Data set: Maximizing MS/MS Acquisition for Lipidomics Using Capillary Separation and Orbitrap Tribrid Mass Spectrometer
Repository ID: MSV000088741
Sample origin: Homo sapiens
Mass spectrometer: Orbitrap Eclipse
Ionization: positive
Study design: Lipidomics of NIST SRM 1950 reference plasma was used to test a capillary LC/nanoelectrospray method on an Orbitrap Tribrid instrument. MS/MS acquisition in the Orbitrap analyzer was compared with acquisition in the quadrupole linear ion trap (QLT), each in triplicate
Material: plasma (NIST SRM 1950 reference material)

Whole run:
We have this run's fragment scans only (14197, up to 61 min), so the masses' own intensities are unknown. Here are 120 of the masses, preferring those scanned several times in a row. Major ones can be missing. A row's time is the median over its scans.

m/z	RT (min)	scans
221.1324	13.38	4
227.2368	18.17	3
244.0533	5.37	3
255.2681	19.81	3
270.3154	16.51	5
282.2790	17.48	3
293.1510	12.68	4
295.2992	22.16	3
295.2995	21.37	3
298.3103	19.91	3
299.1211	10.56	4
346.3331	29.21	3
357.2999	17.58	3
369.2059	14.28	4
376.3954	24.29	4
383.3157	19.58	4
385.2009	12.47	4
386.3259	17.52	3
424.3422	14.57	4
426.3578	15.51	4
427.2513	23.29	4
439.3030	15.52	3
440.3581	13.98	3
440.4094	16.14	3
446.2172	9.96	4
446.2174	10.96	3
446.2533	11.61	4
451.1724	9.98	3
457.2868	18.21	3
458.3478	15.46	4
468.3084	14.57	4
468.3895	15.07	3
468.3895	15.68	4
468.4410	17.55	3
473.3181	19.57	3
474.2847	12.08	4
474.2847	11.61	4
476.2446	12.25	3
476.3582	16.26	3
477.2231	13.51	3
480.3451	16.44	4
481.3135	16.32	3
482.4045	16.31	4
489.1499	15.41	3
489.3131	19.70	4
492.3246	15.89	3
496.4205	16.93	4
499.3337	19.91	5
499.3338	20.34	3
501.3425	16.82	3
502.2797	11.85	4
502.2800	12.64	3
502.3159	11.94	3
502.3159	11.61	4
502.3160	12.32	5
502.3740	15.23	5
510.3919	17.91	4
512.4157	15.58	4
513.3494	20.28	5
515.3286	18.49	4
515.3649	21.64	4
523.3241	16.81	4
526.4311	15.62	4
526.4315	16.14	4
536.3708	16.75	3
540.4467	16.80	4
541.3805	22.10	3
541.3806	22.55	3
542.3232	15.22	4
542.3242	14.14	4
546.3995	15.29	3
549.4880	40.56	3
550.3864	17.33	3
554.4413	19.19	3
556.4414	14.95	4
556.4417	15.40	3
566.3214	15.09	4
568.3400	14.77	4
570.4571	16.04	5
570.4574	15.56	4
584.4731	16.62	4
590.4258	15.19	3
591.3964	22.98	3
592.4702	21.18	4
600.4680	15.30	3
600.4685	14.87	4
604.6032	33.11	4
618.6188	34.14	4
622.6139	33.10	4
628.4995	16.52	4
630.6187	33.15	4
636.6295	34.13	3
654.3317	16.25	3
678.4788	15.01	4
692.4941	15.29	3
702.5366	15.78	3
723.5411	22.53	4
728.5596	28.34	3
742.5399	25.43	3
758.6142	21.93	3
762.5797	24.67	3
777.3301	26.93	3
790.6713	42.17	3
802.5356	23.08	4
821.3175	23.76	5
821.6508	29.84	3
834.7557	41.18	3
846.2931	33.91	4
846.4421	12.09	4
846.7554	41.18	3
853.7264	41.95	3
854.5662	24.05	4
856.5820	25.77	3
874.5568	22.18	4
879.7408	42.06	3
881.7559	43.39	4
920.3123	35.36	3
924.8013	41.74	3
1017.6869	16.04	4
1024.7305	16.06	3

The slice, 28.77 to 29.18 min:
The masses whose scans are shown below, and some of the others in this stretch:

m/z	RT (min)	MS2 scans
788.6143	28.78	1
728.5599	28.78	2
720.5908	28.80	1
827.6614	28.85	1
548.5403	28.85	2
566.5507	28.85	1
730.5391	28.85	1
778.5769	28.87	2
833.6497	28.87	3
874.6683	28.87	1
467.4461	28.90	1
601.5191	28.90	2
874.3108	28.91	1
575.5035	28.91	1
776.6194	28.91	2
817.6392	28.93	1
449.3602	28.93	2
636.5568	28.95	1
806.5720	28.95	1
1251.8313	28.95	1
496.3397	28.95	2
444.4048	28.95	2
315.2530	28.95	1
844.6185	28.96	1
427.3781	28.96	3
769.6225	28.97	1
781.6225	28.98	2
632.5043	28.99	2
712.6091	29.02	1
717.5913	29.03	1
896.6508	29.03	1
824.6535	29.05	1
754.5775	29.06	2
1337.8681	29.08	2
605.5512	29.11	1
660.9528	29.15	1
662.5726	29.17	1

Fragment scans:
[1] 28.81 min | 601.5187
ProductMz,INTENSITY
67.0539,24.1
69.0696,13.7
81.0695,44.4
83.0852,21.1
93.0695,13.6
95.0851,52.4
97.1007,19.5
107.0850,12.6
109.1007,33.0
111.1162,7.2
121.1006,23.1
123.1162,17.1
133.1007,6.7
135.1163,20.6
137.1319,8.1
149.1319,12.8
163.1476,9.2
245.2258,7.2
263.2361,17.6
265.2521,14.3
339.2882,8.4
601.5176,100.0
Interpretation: Ion C39H69O4+, likely [M+H-H2O]+ of C39H70O5; structure open. Estimated probability 0.93.
Peaks: m/z 67.0539 C5H7+; m/z 69.0696 C5H9+; m/z 81.0695 C6H9+; m/z 83.0852 C6H11+; m/z 93.0695 C7H9+; m/z 95.0851 C7H11+; m/z 97.1007 C7H13+; m/z 107.0850 C8H11+; m/z 109.1007 C8H13+; m/z 111.1162 C8H15+; m/z 121.1006 C9H13+; m/z 123.1162 C9H15+; m/z 133.1007 C10H13+; m/z 135.1163 C10H15+; m/z 137.1319 C10H17+; m/z 149.1319 C11H17+; m/z 163.1476 C12H19+; m/z 245.2258 C18H29+; m/z 263.2361 C18H31O+; m/z 265.2521 C18H33O+; m/z 339.2882 C21H39O3+; m/z 601.5176 C39H69O4+ precursor

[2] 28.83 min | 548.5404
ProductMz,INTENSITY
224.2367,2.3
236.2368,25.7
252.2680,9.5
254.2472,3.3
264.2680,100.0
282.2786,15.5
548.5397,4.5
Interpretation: ceramide; Cer 18:1;O2/18:0; C36H71NO3; [M+H-H2O]+.
Peaks: m/z 236.2368 C16H30N+; m/z 252.2680 C17H34N+; m/z 264.2680 C18H34N+; m/z 282.2786 C18H36NO+; m/z 548.5397 C36H70NO2+ precursor

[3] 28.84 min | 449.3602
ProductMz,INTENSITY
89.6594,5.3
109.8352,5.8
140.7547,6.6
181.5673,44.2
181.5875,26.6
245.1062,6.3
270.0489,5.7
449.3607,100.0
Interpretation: Best ion formula, uncertain: C26H50NaO4+. A better scan would help confirm this.

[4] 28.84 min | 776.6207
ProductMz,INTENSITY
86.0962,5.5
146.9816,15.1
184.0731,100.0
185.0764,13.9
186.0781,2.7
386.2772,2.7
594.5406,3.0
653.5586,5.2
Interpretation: [M+H]+ of PC 35:0, C43H86NO8P. Estimated probability 0.96.
Peaks: m/z 86.0962 C5H12N+; m/z 184.0731 C5H15NO4P+

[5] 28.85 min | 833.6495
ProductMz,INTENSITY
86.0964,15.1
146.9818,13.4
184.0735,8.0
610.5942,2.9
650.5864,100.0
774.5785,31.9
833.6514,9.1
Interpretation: Ion C47H91N2NaO6P+, likely [M+Na]+ of C47H91N2O6P; structure open. Estimated probability 0.99.
Peaks: m/z 86.0964 C5H12N+; m/z 146.9818 C2H5NaO4P+; m/z 650.5864 C44H76NO2+; m/z 833.6514 C47H91N2NaO6P+ precursor

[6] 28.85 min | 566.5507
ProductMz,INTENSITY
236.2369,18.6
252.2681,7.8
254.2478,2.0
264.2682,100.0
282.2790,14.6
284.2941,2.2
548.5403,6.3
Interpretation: Appears at about the same time as scan 2, and the two masses fit one molecule, C36H71NO3, as [M+H-H2O]+ there and [M+H]+ here. Fragments are those of a ceramide. Mass fits Cer 18:1;O2/18:0, C36H71NO3, as [M+H]+.
Peaks: m/z 236.2369 C16H30N+; m/z 252.2681 C17H34N+; m/z 264.2682 C18H34N+; m/z 282.2790 C18H36NO+; m/z 548.5403 C36H70NO2+

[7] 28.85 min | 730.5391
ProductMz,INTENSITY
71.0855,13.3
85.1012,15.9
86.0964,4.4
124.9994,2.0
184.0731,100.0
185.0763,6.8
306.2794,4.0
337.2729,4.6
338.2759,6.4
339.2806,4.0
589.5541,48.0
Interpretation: PC 32:2, C40H76NO8P, [M+H]+; phosphatidylcholine by its class-specific fragments. Only the total of carbons and double bonds is known.
Peaks: m/z 71.0855 C5H11+; m/z 85.1012 C6H13+; m/z 86.0964 C5H12N+; m/z 184.0731 C5H15NO4P+; m/z 337.2729 C21H37O3+; m/z 589.5541 C39H73O3+

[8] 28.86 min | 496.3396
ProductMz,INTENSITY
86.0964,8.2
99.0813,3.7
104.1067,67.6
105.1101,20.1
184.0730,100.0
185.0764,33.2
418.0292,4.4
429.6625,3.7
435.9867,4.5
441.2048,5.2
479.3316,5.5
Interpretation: [M+H]+ of LPC 16:0, C24H50NO7P (rule-based lipid annotation).
Peaks: m/z 86.0964 C5H12N+; m/z 104.1067 C5H14NO+; m/z 184.0730 C5H15NO4P+

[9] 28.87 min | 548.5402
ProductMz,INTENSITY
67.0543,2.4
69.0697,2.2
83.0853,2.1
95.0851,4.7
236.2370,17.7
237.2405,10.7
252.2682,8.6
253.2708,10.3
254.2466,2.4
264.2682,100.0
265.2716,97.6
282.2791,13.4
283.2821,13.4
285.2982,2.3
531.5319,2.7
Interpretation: [M+H-H2O]+ of Cer 18:1;O2/18:0, C36H71NO3 (rule-based lipid annotation).
Peaks: m/z 95.0851 C7H11+; m/z 236.2370 C16H30N+; m/z 252.2682 C17H34N+; m/z 264.2682 C18H34N+; m/z 282.2791 C18H36NO+

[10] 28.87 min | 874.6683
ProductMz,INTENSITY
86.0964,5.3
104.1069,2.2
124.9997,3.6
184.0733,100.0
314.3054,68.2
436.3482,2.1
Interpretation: Level 3: PC O-44:7 | C52H92NO7P | [M+H]+.
Peaks: m/z 86.0964 C5H12N+; m/z 184.0733 C5H15NO4P+; m/z 314.3054 C19H40NO2+

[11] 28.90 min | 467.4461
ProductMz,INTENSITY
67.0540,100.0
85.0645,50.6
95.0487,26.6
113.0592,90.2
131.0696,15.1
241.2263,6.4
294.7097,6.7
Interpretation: Formula only (level 4): C30H58O3, [M+H]+.
Peaks: m/z 67.0540 C5H7+; m/z 85.0645 C5H9O+; m/z 95.0487 C6H7O+; m/z 113.0592 C6H9O2+; m/z 131.0696 C6H11O3+

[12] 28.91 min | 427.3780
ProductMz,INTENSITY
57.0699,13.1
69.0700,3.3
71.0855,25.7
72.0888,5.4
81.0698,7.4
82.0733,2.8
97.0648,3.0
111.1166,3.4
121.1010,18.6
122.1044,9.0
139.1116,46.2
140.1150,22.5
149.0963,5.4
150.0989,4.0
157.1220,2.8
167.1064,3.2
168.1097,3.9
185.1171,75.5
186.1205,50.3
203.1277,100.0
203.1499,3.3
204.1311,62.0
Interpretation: Ion C26H51O4+, likely [M+H]+ of C26H50O4; structure open. Estimated probability 0.99.
Peaks: m/z 57.0699 C4H9+; m/z 71.0855 C5H11+; m/z 81.0698 C6H9+; m/z 121.1010 C9H13+; m/z 139.1116 C9H15O+; m/z 149.0963 C10H13O+; m/z 185.1171 C10H17O3+; m/z 203.1277 C10H19O4+
Candidates for C26H50O4 [M+H]+, with the chance of each: 10% bis (2ethylhexyl) sebacate, CCCCC(CC)COC(=O)CCCCCCCCC(=O)OCC(CC)CCCC; 10% Dioctyl sebacate, CCCCCCCCOC(=O)CCCCCCCCC(=O)OCCCCCCCC; 3% bis(6-methylheptyl) decanedioate, CC(C)CCCCCOC(=O)CCCCCCCCC(=O)OCCCCCC(C)C; 77% other

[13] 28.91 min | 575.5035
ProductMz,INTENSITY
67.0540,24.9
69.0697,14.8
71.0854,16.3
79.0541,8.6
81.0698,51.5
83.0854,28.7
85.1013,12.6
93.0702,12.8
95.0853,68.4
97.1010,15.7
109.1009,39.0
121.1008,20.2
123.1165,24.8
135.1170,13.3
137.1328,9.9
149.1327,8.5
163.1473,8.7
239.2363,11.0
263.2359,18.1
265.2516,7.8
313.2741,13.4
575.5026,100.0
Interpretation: Composition C37H67O4+; not identified further. Estimated probability 1.00.
Peaks: m/z 67.0540 C5H7+; m/z 69.0697 C5H9+; m/z 71.0854 C5H11+; m/z 79.0541 C6H7+; m/z 81.0698 C6H9+; m/z 83.0854 C6H11+; m/z 85.1013 C6H13+; m/z 93.0702 C7H9+; m/z 95.0853 C7H11+; m/z 97.1010 C7H13+; m/z 109.1009 C8H13+; m/z 121.1008 C9H13+; m/z 123.1165 C9H15+; m/z 135.1170 C10H15+; m/z 137.1328 C10H17+; m/z 149.1327 C11H17+; m/z 163.1473 C12H19+; m/z 239.2363 C16H31O+; m/z 263.2359 C18H31O+; m/z 265.2516 C18H33O+; m/z 575.5026 C37H67O4+ precursor

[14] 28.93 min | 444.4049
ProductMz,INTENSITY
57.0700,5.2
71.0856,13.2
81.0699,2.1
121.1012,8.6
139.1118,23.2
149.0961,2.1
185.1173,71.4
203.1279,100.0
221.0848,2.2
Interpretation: Composition C26H54NO4+; not identified further. Estimated probability 1.00.
Peaks: m/z 57.0700 C4H9+; m/z 71.0856 C5H11+; m/z 121.1012 C9H13+; m/z 139.1118 C9H15O+; m/z 185.1173 C10H17O3+; m/z 203.1279 C10H19O4+

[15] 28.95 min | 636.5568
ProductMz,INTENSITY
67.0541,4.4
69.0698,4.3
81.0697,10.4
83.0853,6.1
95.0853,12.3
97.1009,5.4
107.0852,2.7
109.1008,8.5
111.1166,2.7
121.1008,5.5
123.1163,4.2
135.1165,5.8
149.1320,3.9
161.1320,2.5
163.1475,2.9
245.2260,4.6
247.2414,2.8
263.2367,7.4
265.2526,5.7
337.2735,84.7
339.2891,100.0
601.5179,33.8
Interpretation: Lipid: DG 18:1_18:2 (C39H70O5, [M+NH4]+).
Peaks: m/z 67.0541 C5H7+; m/z 69.0698 C5H9+; m/z 81.0697 C6H9+; m/z 83.0853 C6H11+; m/z 95.0853 C7H11+; m/z 97.1009 C7H13+; m/z 109.1008 C8H13+; m/z 121.1008 C9H13+; m/z 123.1163 C9H15+; m/z 135.1165 C10H15+; m/z 245.2260 C18H29+; m/z 263.2367 C18H31O+; m/z 265.2526 C18H33O+; m/z 337.2735 C21H37O3+; m/z 339.2891 C21H39O3+; m/z 601.5179 C39H69O4+

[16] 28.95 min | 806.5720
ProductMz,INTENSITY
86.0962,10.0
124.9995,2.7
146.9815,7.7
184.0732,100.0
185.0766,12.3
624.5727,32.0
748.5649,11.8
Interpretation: Probably PC 38:6, C46H80NO8P, as [M+H]+. Estimated probability 0.85.
Peaks: m/z 86.0962 C5H12N+; m/z 184.0732 C5H15NO4P+

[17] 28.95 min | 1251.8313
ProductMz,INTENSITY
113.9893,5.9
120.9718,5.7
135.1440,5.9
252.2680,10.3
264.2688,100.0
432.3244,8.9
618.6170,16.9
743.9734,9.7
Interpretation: Tentatively GM3 d18:1/23:0, CCCCCCCCCCCCCC=CC(O)C(COC1OC(CO)C(OC2OC(CO)C(O)C(OC3(C(=O)O)CC(O)C(NC(C)=O)C(C(O)C(O)CO)O3)C2O)C(O)C1O)NC(=O)CCCCCCCCCCCCCCCCCCCCCC or a related isomer (C64H118N2O21, [M+H]+). Estimated probability 0.60.
Peaks: m/z 252.2680 C17H34N+; m/z 264.2688 C18H34N+; m/z 432.3244 C30H42NO+

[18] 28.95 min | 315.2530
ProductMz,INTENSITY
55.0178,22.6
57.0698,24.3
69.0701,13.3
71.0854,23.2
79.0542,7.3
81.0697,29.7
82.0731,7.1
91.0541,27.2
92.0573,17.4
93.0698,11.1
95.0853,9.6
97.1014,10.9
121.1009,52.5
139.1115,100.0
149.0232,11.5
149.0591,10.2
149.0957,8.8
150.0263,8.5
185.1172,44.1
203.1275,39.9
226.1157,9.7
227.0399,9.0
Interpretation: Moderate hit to Dibutyl sebacate, CCCCOC(=O)CCCCCCCCC(=O)OCCCC; C18H34O4 as [M+H]+. The formula is firmer than the structure.
Peaks: m/z 55.0178 C3H3O+; m/z 57.0698 C4H9+; m/z 69.0701 C5H9+; m/z 79.0542 C6H7+; m/z 81.0697 C6H9+; m/z 91.0541 C7H7+; m/z 93.0698 C7H9+; m/z 95.0853 C7H11+; m/z 97.1014 C7H13+; m/z 121.1009 C9H13+; m/z 139.1115 C9H15O+; m/z 149.0957 C10H13O+; m/z 185.1172 C10H17O3+; m/z 203.1275 C10H19O4+

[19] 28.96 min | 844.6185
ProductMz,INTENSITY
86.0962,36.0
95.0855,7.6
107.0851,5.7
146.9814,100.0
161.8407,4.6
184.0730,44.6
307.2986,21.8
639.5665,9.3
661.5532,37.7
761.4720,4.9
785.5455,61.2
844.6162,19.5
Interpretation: Ion C48H88NNaO7P+, likely [M+Na]+ of C48H88NO7P; structure open. Estimated probability 0.81.
Peaks: m/z 86.0962 C5H12N+; m/z 95.0855 C7H11+; m/z 107.0851 C8H11+; m/z 146.9814 C2H5NaO4P+; m/z 307.2986 C21H39O+; m/z 639.5665 C41H76NaO3+; m/z 785.5455 C45H79NaO7P+; m/z 844.6162 C48H88NNaO7P+ precursor

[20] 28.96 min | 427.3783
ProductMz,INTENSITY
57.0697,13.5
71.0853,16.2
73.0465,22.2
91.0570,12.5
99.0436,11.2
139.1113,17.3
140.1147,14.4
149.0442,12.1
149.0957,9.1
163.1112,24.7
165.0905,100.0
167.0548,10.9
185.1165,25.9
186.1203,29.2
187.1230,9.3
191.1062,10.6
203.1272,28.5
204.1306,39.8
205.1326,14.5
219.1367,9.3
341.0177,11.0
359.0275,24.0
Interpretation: Ion C26H51O4+, likely [M+H]+ of C26H50O4; structure open. Estimated probability 0.98. Likely class: Fatty Acyls.
Peaks: m/z 57.0697 C4H9+; m/z 71.0853 C5H11+; m/z 99.0436 C5H7O2+; m/z 139.1113 C9H15O+; m/z 149.0957 C10H13O+; m/z 163.1112 C11H15O+; m/z 165.0905 C10H13O2+; m/z 185.1165 C10H17O3+; m/z 203.1272 C10H19O4+
Candidates for C26H50O4 [M+H]+, with the chance of each: 25% Dioctyl sebacate, CCCCCCCCOC(=O)CCCCCCCCC(=O)OCCCCCCCC; 22% bis (2ethylhexyl) sebacate, CCCCC(CC)COC(=O)CCCCCCCCC(=O)OCC(CC)CCCC; 4% bis(6-methylheptyl) decanedioate, CC(C)CCCCCOC(=O)CCCCCCCCC(=O)OCCCCCC(C)C; 49% other

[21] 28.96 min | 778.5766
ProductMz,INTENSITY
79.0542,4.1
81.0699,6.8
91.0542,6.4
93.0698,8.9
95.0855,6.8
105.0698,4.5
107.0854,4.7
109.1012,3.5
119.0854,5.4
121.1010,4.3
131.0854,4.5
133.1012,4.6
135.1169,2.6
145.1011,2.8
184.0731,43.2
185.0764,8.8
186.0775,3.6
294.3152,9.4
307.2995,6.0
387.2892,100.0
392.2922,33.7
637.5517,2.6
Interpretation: Composition C45H81NO7P+; not identified further. Estimated probability 1.00. Likely class: Glycerophospholipids.
Peaks: m/z 79.0542 C6H7+; m/z 81.0699 C6H9+; m/z 91.0542 C7H7+; m/z 93.0698 C7H9+; m/z 95.0855 C7H11+; m/z 105.0698 C8H9+; m/z 107.0854 C8H11+; m/z 119.0854 C9H11+; m/z 121.1010 C9H13+; m/z 131.0854 C10H11+; m/z 133.1012 C10H13+; m/z 184.0731 C5H15NO4P+; m/z 294.3152 C20H40N+; m/z 307.2995 C21H39O+; m/z 387.2892 C25H39O3+

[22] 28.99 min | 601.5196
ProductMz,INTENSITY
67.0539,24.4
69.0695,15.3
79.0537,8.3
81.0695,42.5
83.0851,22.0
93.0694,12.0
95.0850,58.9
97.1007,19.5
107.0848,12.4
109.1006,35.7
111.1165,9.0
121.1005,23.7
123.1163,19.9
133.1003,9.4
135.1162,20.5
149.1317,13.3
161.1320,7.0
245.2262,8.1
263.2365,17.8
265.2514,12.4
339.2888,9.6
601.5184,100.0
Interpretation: Composition C39H69O4+; not identified further. Estimated probability 1.00.
Peaks: m/z 67.0539 C5H7+; m/z 69.0695 C5H9+; m/z 79.0537 C6H7+; m/z 81.0695 C6H9+; m/z 83.0851 C6H11+; m/z 93.0694 C7H9+; m/z 95.0850 C7H11+; m/z 97.1007 C7H13+; m/z 107.0848 C8H11+; m/z 109.1006 C8H13+; m/z 111.1165 C8H15+; m/z 121.1005 C9H13+; m/z 123.1163 C9H15+; m/z 133.1003 C10H13+; m/z 135.1162 C10H15+; m/z 149.1317 C11H17+; m/z 161.1320 C12H17+; m/z 245.2262 C18H29+; m/z 263.2365 C18H31O+; m/z 265.2514 C18H33O+; m/z 339.2888 C21H39O3+; m/z 601.5184 C39H69O4+ precursor

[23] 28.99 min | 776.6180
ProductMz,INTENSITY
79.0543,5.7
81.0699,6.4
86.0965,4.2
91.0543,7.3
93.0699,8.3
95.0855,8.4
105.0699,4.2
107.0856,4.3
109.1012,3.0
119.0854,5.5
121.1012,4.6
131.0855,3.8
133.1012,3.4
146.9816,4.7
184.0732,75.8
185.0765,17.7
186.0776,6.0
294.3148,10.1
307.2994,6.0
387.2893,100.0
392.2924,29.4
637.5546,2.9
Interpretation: Probably PC 35:0, C43H86NO8P, as [M+H]+. A better scan would help confirm this. Estimated probability 0.85.
Peaks: m/z 79.0543 C6H7+; m/z 81.0699 C6H9+; m/z 86.0965 C5H12N+; m/z 91.0543 C7H7+; m/z 93.0699 C7H9+; m/z 95.0855 C7H11+; m/z 105.0699 C8H9+; m/z 107.0856 C8H11+; m/z 119.0854 C9H11+; m/z 121.1012 C9H13+; m/z 184.0732 C5H15NO4P+; m/z 294.3148 C20H40N+; m/z 307.2994 C21H39O+; m/z 387.2893 C25H39O3+

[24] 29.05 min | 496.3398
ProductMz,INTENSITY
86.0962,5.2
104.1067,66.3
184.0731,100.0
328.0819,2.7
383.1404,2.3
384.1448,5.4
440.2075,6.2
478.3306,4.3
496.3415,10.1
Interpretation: lysophosphatidylcholine; LPC 16:0; C24H50NO7P; [M+H]+.
Peaks: m/z 86.0962 C5H12N+; m/z 104.1067 C5H14NO+; m/z 184.0731 C5H15NO4P+; m/z 496.3415 C24H51NO7P+ precursor

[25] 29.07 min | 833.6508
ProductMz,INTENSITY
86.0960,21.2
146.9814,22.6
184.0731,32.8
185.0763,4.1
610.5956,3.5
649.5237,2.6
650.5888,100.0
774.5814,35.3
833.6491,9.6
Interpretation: Ion C47H91N2NaO6P+, likely [M+Na]+ of C47H91N2O6P; structure open. Estimated probability 0.96.
Peaks: m/z 86.0960 C5H12N+; m/z 146.9814 C2H5NaO4P+; m/z 833.6491 C47H91N2NaO6P+ precursor

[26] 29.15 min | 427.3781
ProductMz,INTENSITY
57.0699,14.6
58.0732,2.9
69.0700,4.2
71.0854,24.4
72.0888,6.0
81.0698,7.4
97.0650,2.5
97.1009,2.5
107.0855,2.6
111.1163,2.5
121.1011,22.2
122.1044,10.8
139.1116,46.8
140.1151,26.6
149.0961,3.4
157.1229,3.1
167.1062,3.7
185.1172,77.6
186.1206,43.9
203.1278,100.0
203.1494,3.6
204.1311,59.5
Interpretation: Ion C26H51O4+, likely [M+H]+ of C26H50O4; structure open. Estimated probability 0.99.
Peaks: m/z 57.0699 C4H9+; m/z 69.0700 C5H9+; m/z 71.0854 C5H11+; m/z 81.0698 C6H9+; m/z 121.1011 C9H13+; m/z 139.1116 C9H15O+; m/z 185.1172 C10H17O3+; m/z 203.1278 C10H19O4+
Candidates for C26H50O4 [M+H]+, with the chance of each: 10% bis (2ethylhexyl) sebacate, CCCCC(CC)COC(=O)CCCCCCCCC(=O)OCC(CC)CCCC; 10% Dioctyl sebacate, CCCCCCCCOC(=O)CCCCCCCCC(=O)OCCCCCCCC; 3% bis(6-methylheptyl) decanedioate, CC(C)CCCCCOC(=O)CCCCCCCCC(=O)OCCCCCC(C)C; 77% other

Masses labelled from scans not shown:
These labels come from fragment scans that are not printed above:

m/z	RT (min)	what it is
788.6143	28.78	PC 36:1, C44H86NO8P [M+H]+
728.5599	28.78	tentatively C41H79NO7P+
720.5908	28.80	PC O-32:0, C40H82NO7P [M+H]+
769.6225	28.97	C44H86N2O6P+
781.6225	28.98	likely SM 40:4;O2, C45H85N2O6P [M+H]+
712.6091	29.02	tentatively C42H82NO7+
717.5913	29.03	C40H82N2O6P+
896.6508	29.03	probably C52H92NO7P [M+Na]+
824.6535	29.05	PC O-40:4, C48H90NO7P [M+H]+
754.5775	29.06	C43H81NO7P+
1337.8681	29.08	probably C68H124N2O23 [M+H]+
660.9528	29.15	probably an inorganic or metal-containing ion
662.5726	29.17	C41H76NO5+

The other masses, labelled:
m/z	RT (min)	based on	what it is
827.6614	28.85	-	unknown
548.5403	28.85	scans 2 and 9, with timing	probably [M+H-H2O]+ of the molecule that gives 566.5507 (Cer 18:1;O2/18:0)
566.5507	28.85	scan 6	Cer 18:1;O2/18:0, C36H71NO3 [M+H]+
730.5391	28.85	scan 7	PC 32:2, C40H76NO8P [M+H]+
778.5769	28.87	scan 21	C45H81NO7P+
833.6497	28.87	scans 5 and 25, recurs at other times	probably C47H91N2O6P [M+Na]+ (perhaps background, or a peak's tail)
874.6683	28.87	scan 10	PC O-44:7, C52H92NO7P [M+H]+
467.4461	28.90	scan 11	probably C30H58O3 [M+H]+
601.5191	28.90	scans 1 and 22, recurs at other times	probably C39H70O5 [M+H-H2O]+ (perhaps background, or a peak's tail)
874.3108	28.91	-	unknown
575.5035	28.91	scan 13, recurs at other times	C37H67O4+ (perhaps background, or a peak's tail)
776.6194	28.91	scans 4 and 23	PC 35:0, C43H86NO8P [M+H]+
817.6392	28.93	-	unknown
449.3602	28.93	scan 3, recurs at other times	tentatively C26H50NaO4+ (perhaps background, or a peak's tail)
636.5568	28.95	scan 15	DG 18:1_18:2, C39H70O5 [M+NH4]+
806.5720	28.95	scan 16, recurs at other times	likely PC 38:6, C46H80NO8P [M+H]+ (perhaps background, or a peak's tail)
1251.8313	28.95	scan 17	tentatively GM3 d18:1/23:0 or an isomer, C64H118N2O21 [M+H]+
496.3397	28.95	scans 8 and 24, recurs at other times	LPC 16:0, C24H50NO7P [M+H]+ (perhaps background, or a peak's tail)
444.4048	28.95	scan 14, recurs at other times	C26H54NO4+ (perhaps background, or a peak's tail)
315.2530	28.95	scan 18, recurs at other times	tentatively Dibutyl sebacate or an isomer, C18H34O4 [M+H]+, usually a lab contaminant (perhaps background, or a peak's tail)
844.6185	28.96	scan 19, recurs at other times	probably C48H88NO7P [M+Na]+ (perhaps background, or a peak's tail)
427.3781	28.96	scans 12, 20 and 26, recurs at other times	probably C26H50O4 [M+H]+ (perhaps background, or a peak's tail)
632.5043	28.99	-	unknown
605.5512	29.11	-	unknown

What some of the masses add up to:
- At 28.85 min, 2 masses probably come from one molecule, Cer 18:1;O2/18:0 (C36H71NO3): 566.5507 [M+H]+ and 548.5403 [M+H-H2O]+.